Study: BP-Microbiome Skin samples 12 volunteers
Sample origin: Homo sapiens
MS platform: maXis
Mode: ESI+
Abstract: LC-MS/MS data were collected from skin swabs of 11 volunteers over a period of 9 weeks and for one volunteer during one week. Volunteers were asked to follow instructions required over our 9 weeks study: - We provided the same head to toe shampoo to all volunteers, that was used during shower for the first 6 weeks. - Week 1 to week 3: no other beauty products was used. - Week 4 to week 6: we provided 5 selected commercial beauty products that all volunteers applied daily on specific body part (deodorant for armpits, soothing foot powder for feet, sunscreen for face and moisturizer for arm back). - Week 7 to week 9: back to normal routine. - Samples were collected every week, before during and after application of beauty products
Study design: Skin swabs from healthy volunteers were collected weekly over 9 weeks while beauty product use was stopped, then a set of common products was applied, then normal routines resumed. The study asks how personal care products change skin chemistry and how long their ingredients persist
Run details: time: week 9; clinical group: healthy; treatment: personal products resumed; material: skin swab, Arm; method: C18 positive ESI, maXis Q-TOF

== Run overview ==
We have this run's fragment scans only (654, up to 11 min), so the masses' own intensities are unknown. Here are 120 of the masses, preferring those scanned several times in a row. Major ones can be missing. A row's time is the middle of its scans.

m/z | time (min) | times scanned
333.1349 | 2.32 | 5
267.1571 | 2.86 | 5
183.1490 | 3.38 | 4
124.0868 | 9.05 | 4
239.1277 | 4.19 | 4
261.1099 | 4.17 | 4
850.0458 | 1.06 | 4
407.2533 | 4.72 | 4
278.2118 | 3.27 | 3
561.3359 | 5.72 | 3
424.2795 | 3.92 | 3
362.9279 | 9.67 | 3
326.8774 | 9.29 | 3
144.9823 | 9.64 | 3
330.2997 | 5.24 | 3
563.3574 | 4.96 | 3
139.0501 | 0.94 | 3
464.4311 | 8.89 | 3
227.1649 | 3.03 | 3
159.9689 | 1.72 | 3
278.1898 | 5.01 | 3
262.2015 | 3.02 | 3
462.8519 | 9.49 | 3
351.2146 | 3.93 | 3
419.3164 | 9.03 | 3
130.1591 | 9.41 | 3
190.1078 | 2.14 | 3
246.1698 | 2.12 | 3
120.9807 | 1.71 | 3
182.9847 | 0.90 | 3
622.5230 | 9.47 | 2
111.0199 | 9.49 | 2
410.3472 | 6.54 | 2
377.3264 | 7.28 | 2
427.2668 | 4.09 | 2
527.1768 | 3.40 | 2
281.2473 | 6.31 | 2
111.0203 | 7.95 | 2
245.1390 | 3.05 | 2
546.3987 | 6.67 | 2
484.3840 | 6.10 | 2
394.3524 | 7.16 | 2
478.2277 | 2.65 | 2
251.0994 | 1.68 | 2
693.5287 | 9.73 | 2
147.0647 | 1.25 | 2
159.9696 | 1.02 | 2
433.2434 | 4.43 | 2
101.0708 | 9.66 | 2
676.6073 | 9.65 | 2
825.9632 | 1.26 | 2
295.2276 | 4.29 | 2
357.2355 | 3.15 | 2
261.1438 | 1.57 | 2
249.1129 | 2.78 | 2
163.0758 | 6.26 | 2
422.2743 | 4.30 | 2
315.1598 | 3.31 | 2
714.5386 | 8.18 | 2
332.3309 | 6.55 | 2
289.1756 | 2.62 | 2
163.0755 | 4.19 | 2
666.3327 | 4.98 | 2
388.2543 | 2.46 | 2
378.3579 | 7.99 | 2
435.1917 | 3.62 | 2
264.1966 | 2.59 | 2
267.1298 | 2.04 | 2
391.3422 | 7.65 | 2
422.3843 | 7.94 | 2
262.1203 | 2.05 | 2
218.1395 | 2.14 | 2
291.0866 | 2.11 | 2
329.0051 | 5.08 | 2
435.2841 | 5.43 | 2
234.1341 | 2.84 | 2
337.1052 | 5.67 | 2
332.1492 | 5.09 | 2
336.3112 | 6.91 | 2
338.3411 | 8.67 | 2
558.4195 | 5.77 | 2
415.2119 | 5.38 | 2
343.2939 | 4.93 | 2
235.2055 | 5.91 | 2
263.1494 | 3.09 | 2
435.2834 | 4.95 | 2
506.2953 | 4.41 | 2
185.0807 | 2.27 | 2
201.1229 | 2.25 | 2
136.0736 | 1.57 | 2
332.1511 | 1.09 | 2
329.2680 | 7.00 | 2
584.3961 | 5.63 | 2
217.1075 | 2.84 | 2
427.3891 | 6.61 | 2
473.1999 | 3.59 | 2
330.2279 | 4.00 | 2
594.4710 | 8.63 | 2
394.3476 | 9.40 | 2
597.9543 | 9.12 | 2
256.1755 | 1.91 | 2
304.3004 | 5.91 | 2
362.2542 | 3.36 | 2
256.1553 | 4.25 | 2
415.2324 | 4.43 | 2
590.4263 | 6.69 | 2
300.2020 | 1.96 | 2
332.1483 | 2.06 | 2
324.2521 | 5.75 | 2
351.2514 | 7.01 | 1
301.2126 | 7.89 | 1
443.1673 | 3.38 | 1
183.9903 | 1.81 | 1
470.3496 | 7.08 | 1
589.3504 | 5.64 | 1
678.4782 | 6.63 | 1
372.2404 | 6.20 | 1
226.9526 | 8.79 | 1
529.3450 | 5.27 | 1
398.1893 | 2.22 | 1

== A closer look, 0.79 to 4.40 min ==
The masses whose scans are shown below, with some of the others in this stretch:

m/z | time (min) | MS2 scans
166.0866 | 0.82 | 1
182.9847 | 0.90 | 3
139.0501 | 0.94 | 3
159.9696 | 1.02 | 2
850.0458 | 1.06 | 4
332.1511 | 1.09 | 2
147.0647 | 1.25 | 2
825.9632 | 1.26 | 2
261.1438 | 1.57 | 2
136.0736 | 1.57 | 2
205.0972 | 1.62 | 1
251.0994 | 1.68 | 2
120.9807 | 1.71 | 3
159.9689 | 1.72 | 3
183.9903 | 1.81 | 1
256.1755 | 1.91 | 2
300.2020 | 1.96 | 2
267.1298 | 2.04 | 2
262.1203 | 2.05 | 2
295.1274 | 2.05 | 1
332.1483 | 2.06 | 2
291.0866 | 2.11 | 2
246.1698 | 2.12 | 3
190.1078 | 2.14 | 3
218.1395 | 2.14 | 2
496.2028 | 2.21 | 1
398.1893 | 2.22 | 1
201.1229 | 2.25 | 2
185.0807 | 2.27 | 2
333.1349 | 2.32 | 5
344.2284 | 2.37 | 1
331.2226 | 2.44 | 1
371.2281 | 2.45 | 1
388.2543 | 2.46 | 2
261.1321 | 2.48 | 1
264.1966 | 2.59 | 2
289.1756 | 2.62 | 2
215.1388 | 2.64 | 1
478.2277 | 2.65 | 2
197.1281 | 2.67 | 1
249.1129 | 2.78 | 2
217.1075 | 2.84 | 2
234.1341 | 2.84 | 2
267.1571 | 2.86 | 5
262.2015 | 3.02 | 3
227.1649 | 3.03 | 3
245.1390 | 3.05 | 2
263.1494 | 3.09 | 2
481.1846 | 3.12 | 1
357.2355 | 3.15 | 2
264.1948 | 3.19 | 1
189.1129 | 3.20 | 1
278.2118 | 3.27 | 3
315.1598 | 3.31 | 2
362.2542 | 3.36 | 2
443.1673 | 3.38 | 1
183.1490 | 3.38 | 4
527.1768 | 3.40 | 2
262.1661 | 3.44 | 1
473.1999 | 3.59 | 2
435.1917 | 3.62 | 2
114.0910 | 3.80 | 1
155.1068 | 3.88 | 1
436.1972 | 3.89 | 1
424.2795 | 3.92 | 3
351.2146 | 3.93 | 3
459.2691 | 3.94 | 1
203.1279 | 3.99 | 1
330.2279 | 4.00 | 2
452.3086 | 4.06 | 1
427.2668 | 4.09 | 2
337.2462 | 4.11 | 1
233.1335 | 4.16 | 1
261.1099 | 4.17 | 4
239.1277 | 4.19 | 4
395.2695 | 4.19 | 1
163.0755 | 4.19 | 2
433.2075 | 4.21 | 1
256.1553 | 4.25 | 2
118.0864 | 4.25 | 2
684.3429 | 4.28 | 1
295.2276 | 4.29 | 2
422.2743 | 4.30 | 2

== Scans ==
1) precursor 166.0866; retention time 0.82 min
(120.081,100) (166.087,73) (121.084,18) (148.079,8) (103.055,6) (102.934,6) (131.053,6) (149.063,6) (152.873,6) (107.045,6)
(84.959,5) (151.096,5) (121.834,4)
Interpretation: Peaks explained: 120.081 C8H10N+, 103.055 C8H7+. Likely formula C9H11NO2 ([M+H]+, ion C9H12NO2+). Estimated probability 1.00.
Structure candidates, most likely first:
  2,3,6,7-tetrahydro-1H-indole-2-carboxylic acid, O=C(O)C1CC2=C(CCC=C2)N1 as [M+H]+ 0.05
  Cinnamic acid, O=C(O)C=Cc1ccccc1 as [M+NH4]+ 0.05
  not listed 0.90

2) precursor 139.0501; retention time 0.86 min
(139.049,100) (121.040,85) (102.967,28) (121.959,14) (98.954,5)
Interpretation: Likely formula C6H6N2O2 ([M+H]+, ion C6H7N2O2+). Estimated probability 0.92.
Structure candidates for C6H6N2O2 [M+H]+, most likely first:
  Urocanic acid, O=C(O)C=Cc1cnc[nH]1 0.37
  Nicoxamat, O=C(NO)c1cccnc1 0.13
  2-aminonicotinic acid, Nc1ncccc1C(=O)O 0.09
  not listed 0.41

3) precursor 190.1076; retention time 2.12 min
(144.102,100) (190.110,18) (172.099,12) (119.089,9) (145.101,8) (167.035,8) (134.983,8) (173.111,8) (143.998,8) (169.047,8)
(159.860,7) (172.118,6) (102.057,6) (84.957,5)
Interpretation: Ion formula C8H16NO4+; adduct and structure open. Estimated probability 0.97. Likely class: Carboxylic acids and derivatives.

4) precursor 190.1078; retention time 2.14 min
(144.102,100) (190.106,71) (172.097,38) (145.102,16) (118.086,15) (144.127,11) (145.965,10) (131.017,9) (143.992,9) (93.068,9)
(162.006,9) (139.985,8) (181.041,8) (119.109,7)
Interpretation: Fragments: 172.097 C8H14NO3+, 144.102 C7H14NO2+, 118.086 C5H12NO2+. Ion formula C8H16NO4+; adduct and structure open. Estimated probability 0.99. Likely class: Carboxylic acids and derivatives.

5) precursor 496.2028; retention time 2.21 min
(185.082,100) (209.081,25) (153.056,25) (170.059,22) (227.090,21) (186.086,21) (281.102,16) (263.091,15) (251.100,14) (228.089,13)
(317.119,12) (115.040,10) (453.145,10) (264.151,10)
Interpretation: Fragment formulas: 263.091 C14H15O5+, 227.090 C11H15O5+, 209.081 C11H13O4+, 185.082 C9H13O4+, 170.059 C11H8NO+, 115.040 C5H7O3+. Ion formula C20H34NO13+; adduct and structure open. Estimated probability 0.99.

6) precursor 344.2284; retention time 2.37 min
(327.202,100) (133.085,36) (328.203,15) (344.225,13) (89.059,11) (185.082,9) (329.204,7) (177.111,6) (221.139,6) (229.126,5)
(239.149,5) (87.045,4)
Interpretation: Fragment formulas: 327.202 C14H31O8+, 239.149 C10H23O6+, 185.082 C9H13O4+, 177.111 C8H17O4+, 133.085 C6H13O3+, 89.059 C4H9O2+. C14H30O8, seen as [M+NH4]+; assigned to heptaethylene glycol, OCCOCCOCCOCCOCCOCCOCCO. Estimated probability 0.93. Likely class: Organooxygen compounds.
Structure candidates for C14H30O8 [M+NH4]+, most likely first:
  heptaethylene glycol, OCCOCCOCCOCCOCCOCCOCCO 0.93
  not listed 0.07

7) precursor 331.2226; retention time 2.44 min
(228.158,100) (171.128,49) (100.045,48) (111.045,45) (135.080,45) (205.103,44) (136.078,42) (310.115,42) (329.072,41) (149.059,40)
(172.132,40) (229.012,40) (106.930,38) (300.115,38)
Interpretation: Low-mass fragments fit 111.045 C6H7O2+.

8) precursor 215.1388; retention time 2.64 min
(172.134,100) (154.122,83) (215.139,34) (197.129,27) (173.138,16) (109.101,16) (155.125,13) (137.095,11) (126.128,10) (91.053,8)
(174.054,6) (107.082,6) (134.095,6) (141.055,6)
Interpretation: Fragments: 197.129 C10H17N2O2+, 172.134 C9H18NO2+, 154.122 C9H16NO+, 137.095 C9H13O+, 126.128 C8H16N+, 109.101 C8H13+. Likely formula C10H18N2O3 ([M+H]+, ion C10H19N2O3+). Estimated probability 0.96.
Structure candidates for C10H18N2O3 [M+H]+, most likely first:
  Dethiobiotin, CC1NC(=O)NC1CCCCCC(=O)O 0.38
  2-[1-[(carbamoylamino)methyl]cyclohexyl]acetic acid, NC(=O)NCC1(CC(=O)O)CCCCC1 0.16
  not listed 0.46

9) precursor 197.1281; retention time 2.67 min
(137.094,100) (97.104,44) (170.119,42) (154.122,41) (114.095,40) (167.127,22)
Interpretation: Losses from the precursor: HNCO to 154.122. Ion formula probably C10H17N2O2+. Another ion of the same compound would help confirm this. Much of the strong signal is not assigned to this ion.

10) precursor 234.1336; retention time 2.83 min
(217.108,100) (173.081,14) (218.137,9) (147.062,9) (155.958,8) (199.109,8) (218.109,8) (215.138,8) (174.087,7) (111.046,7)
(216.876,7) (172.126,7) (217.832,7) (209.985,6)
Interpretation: Ion formula C10H20NO5+; adduct and structure open. Estimated probability 0.98.

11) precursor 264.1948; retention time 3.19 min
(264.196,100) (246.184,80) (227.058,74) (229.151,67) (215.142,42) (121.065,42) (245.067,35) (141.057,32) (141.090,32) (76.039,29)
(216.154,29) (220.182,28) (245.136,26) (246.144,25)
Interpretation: Losses from the precursor: H2O to 246.184. Assigned product ions: 246.184 C16H24NO+, 215.142 C15H19O+. [M+H]+ of C16H25NO2; best candidate, uncertain: N-Desmethylvenlafaxine, CNCC(c1ccc(OC)cc1)C1(O)CCCCC1.

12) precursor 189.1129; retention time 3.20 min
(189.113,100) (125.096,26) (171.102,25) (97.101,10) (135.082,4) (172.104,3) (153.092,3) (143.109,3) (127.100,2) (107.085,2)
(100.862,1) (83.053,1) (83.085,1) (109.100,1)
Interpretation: Assigned product ions: 171.102 C9H15O3+, 125.096 C8H13O+. Level 3: C9H16O4 | [M+H]+ | Azelaic acid or isomer | O=C(O)CCCCCCCC(=O)O In shorthand, FA 9:1;O2. Belongs to Lipids and lipid-like molecules / Fatty Acyls.

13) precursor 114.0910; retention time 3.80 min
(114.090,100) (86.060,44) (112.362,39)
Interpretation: Losses from the precursor: C2H4 to 86.060. Ion formula probably C6H12NO+. Another ion of the same compound would help confirm this. Estimated probability 0.85.

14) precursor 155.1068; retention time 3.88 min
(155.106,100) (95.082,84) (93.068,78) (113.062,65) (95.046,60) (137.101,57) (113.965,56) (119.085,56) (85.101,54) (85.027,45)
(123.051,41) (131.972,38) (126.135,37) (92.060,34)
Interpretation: Losses from the precursor: 2 H2O to 119.085. Peaks explained: 119.085 C9H11+, 85.101 C6H13+, 85.027 C4H5O2+. Likely formula C9H14O2 ([M+H]+, ion C9H15O2+). Much of the strong signal is not assigned to this ion.

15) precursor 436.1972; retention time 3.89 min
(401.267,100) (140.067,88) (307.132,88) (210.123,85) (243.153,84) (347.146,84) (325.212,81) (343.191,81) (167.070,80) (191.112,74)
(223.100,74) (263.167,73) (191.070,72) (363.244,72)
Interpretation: Ion formula probably C22H30NO8+. A better scan would help confirm this.

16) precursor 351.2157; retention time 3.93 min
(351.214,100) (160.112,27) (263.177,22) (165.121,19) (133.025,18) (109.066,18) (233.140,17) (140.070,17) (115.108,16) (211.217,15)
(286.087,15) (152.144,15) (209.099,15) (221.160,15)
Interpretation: Ion formula probably C20H31O5+. A better scan would help confirm this. Much of the strong signal is not assigned to this ion.

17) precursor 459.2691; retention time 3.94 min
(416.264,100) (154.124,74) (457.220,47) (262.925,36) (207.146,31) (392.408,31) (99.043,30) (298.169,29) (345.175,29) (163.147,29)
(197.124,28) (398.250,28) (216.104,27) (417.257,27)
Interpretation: Losses from the precursor: C2H2O to 417.257, HNCO to 416.264.

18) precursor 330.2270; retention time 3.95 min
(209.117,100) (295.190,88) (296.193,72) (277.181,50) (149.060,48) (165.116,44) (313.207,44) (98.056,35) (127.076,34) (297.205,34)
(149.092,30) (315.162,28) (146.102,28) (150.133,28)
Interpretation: Losses from the precursor: H2O + NH3 to 295.190. Ion formula probably C17H32NO5+. A better scan would help confirm this. Much of the strong signal is not assigned to this ion.

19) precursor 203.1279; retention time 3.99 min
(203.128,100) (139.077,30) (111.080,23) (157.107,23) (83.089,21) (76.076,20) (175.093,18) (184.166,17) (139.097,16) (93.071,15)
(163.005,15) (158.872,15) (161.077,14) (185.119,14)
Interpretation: Assigned product ions: 111.080 C7H11O+, 93.071 C7H9+. Ion formula probably C10H19O4+. Much of the strong signal is not assigned to this ion.

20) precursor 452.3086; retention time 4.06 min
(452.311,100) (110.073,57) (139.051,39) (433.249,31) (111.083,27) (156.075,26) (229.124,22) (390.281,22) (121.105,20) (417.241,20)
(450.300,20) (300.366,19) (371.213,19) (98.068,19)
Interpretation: Unassigned.

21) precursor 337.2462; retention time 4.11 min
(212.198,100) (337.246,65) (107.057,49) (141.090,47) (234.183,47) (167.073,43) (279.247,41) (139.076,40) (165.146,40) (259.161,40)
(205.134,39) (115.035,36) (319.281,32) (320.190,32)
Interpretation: Ion formula probably C17H34N2NaO3+. A better scan would help confirm this.

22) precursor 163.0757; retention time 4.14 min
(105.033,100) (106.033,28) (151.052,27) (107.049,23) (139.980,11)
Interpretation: Ion formula C10H11O2+; adduct and structure open. A better scan would help confirm this. Estimated probability 0.98.
Structure candidates for C10H10O2 [M+H]+, most likely first:
  Allyl benzoate, C=CCOC(=O)c1ccccc1 0.43
  Benzoylacetone, CC(=O)CC(=O)c1ccccc1 0.16
  not listed 0.41

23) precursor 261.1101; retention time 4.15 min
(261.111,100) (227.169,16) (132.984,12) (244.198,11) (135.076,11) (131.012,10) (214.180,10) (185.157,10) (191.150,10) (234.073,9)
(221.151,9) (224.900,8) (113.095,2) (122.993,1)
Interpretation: Ion formula probably C13H18NaO4+. A better scan would help confirm this.

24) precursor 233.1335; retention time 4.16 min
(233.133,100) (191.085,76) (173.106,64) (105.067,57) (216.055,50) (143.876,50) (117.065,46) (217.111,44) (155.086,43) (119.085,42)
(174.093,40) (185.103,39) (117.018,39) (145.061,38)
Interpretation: Losses from the precursor: C3H6 to 191.085, C6H6 to 155.086. Ion formula C18H17+; adduct and structure open. A better scan would help confirm this. Much of the strong signal is not assigned to this ion.

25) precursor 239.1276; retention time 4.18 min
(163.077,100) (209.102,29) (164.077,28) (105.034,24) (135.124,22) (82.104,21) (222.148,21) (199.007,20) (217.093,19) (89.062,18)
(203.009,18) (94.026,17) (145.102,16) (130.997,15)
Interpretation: Ion formula C13H19O4+; adduct and structure open. A better scan would help confirm this. Much of the strong signal is not assigned to this ion.

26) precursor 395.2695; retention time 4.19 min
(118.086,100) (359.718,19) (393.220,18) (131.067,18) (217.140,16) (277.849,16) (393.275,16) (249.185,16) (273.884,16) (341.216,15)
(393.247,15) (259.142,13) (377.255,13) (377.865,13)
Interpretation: Low-mass fragments fit 118.086 C5H12NO2+. Formula candidates: C25H35N2O2+, score 0.24.

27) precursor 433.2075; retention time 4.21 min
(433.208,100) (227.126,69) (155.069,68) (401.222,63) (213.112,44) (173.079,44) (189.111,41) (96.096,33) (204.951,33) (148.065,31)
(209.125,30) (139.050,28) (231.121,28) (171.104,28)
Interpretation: Ion formula C20H33O10+; adduct and structure open. A better scan would help confirm this. Much of the strong signal is not assigned to this ion.

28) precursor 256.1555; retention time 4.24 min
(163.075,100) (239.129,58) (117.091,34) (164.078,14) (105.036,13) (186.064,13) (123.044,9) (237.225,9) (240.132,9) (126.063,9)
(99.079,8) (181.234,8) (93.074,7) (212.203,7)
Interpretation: Losses from the precursor: NH3 to 239.129. Likely formula C13H18O4 ([M+NH4]+, ion C13H22NO4+). Estimated probability 0.88. Likely class: Benzene and substituted derivatives. A better scan would help confirm this.

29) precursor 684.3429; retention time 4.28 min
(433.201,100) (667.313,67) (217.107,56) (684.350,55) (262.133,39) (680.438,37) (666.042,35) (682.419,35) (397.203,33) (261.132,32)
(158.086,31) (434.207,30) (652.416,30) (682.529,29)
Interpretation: Losses from the precursor: NH3 to 667.313.

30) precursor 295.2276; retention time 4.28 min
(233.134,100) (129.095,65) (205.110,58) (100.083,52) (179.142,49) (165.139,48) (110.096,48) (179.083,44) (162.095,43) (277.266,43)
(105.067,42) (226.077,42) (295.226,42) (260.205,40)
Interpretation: Ion formula probably C18H31O3+. Much of the strong signal is not assigned to this ion.

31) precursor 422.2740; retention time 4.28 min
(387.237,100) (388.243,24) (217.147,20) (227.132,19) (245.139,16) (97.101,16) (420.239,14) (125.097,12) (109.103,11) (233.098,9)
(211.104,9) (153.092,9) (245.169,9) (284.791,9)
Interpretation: Losses from the precursor: H2O + NH3 to 387.237. Ion formula probably C21H38F2NO5+. A better scan would help confirm this. Estimated probability 0.71.

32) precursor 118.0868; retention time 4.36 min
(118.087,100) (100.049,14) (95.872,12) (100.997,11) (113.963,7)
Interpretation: Ion formula probably C5H12NO2+.

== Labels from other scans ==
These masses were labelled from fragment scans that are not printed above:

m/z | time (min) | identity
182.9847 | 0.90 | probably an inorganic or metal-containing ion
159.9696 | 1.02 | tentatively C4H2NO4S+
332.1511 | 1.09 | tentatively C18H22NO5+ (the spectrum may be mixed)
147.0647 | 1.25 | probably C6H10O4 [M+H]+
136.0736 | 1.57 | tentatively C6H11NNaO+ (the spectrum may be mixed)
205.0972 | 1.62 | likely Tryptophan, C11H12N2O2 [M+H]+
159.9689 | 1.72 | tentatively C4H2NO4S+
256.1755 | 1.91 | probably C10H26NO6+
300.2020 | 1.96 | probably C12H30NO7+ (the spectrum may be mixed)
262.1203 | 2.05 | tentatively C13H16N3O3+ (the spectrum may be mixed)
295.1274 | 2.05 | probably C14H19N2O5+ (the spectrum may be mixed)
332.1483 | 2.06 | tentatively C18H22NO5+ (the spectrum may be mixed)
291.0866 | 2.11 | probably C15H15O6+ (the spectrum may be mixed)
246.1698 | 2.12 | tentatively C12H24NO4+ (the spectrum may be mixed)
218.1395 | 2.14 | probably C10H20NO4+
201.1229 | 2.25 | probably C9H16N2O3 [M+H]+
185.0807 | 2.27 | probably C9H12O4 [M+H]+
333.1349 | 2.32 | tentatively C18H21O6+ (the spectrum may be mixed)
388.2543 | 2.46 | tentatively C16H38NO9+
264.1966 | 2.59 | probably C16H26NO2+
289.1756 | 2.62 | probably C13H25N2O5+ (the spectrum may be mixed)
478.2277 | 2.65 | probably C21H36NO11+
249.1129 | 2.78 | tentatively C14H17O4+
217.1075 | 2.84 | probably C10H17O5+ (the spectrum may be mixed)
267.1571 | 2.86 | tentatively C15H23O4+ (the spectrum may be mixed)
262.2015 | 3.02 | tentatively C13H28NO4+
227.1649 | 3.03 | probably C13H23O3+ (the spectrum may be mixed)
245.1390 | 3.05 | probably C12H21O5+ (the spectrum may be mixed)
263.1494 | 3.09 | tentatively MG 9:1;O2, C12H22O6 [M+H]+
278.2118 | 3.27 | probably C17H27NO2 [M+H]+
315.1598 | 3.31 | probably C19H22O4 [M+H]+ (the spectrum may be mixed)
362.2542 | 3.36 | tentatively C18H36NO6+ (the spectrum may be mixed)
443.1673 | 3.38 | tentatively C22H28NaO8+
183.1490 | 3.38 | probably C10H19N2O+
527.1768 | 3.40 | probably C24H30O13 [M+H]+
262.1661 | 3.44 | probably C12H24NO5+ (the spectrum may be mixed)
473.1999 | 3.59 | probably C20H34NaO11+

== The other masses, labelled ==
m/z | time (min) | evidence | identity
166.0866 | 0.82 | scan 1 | probably C9H11NO2 [M+H]+
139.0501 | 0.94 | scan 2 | probably C6H6N2O2 [M+H]+
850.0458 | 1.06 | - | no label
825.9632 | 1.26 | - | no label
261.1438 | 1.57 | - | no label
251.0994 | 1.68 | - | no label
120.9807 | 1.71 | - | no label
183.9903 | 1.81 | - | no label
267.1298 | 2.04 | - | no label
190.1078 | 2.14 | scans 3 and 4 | C8H16NO4+
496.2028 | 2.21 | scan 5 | C20H34NO13+
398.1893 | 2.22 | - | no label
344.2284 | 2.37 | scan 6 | heptaethylene glycol, C14H30O8 [M+NH4]+, usually a lab contaminant
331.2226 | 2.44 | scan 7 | no label
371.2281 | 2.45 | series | probably an ethoxylated polymer, one of a series with steps of C2H4O
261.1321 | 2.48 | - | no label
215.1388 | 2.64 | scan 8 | probably C10H18N2O3 [M+H]+
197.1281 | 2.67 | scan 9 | tentatively C10H17N2O2+ (the spectrum may be mixed)
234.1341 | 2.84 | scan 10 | C10H20NO5+
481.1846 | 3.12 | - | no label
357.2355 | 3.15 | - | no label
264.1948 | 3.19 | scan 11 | tentatively N-Desmethylvenlafaxine, C16H25NO2 [M+H]+
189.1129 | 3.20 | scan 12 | tentatively Azelaic acid or an isomer, C9H16O4 [M+H]+
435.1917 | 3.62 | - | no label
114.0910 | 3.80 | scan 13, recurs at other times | tentatively C6H12NO+ (perhaps background, or a peak's tail)
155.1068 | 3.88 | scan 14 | probably C9H14O2 [M+H]+ (the spectrum may be mixed)
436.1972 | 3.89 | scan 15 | tentatively C22H30NO8+
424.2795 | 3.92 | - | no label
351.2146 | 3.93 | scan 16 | tentatively C20H31O5+ (the spectrum may be mixed)
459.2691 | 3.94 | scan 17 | no label
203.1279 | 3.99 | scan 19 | tentatively C10H19O4+ (the spectrum may be mixed)
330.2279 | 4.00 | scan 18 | tentatively C17H32NO5+ (the spectrum may be mixed)
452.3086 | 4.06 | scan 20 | no label
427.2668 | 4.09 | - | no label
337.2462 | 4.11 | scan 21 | tentatively C17H34N2NaO3+
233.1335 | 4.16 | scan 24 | probably C18H17+ (the spectrum may be mixed)
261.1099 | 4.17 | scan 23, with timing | probably [M+Na]+ of the molecule that gives 256.1553 (C13H18O4)
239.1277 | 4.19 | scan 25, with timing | probably [M+H]+ of the molecule that gives 256.1553 (C13H18O4)
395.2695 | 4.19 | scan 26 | no label
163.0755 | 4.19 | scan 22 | probably C10H11O2+
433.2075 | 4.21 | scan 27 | probably C20H33O10+ (the spectrum may be mixed)
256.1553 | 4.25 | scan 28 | probably C13H18O4 [M+NH4]+
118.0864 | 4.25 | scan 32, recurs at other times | tentatively C5H12NO2+ (perhaps background, or a peak's tail)
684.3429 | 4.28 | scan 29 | no label
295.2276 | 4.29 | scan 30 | tentatively C18H31O3+ (the spectrum may be mixed)
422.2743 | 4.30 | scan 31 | tentatively C21H38F2NO5+

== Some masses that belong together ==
- At 4.25 min, 3 masses probably come from one molecule, C13H18O4: 256.1553 [M+NH4]+, 239.1277 [M+H]+ and 261.1099 [M+Na]+.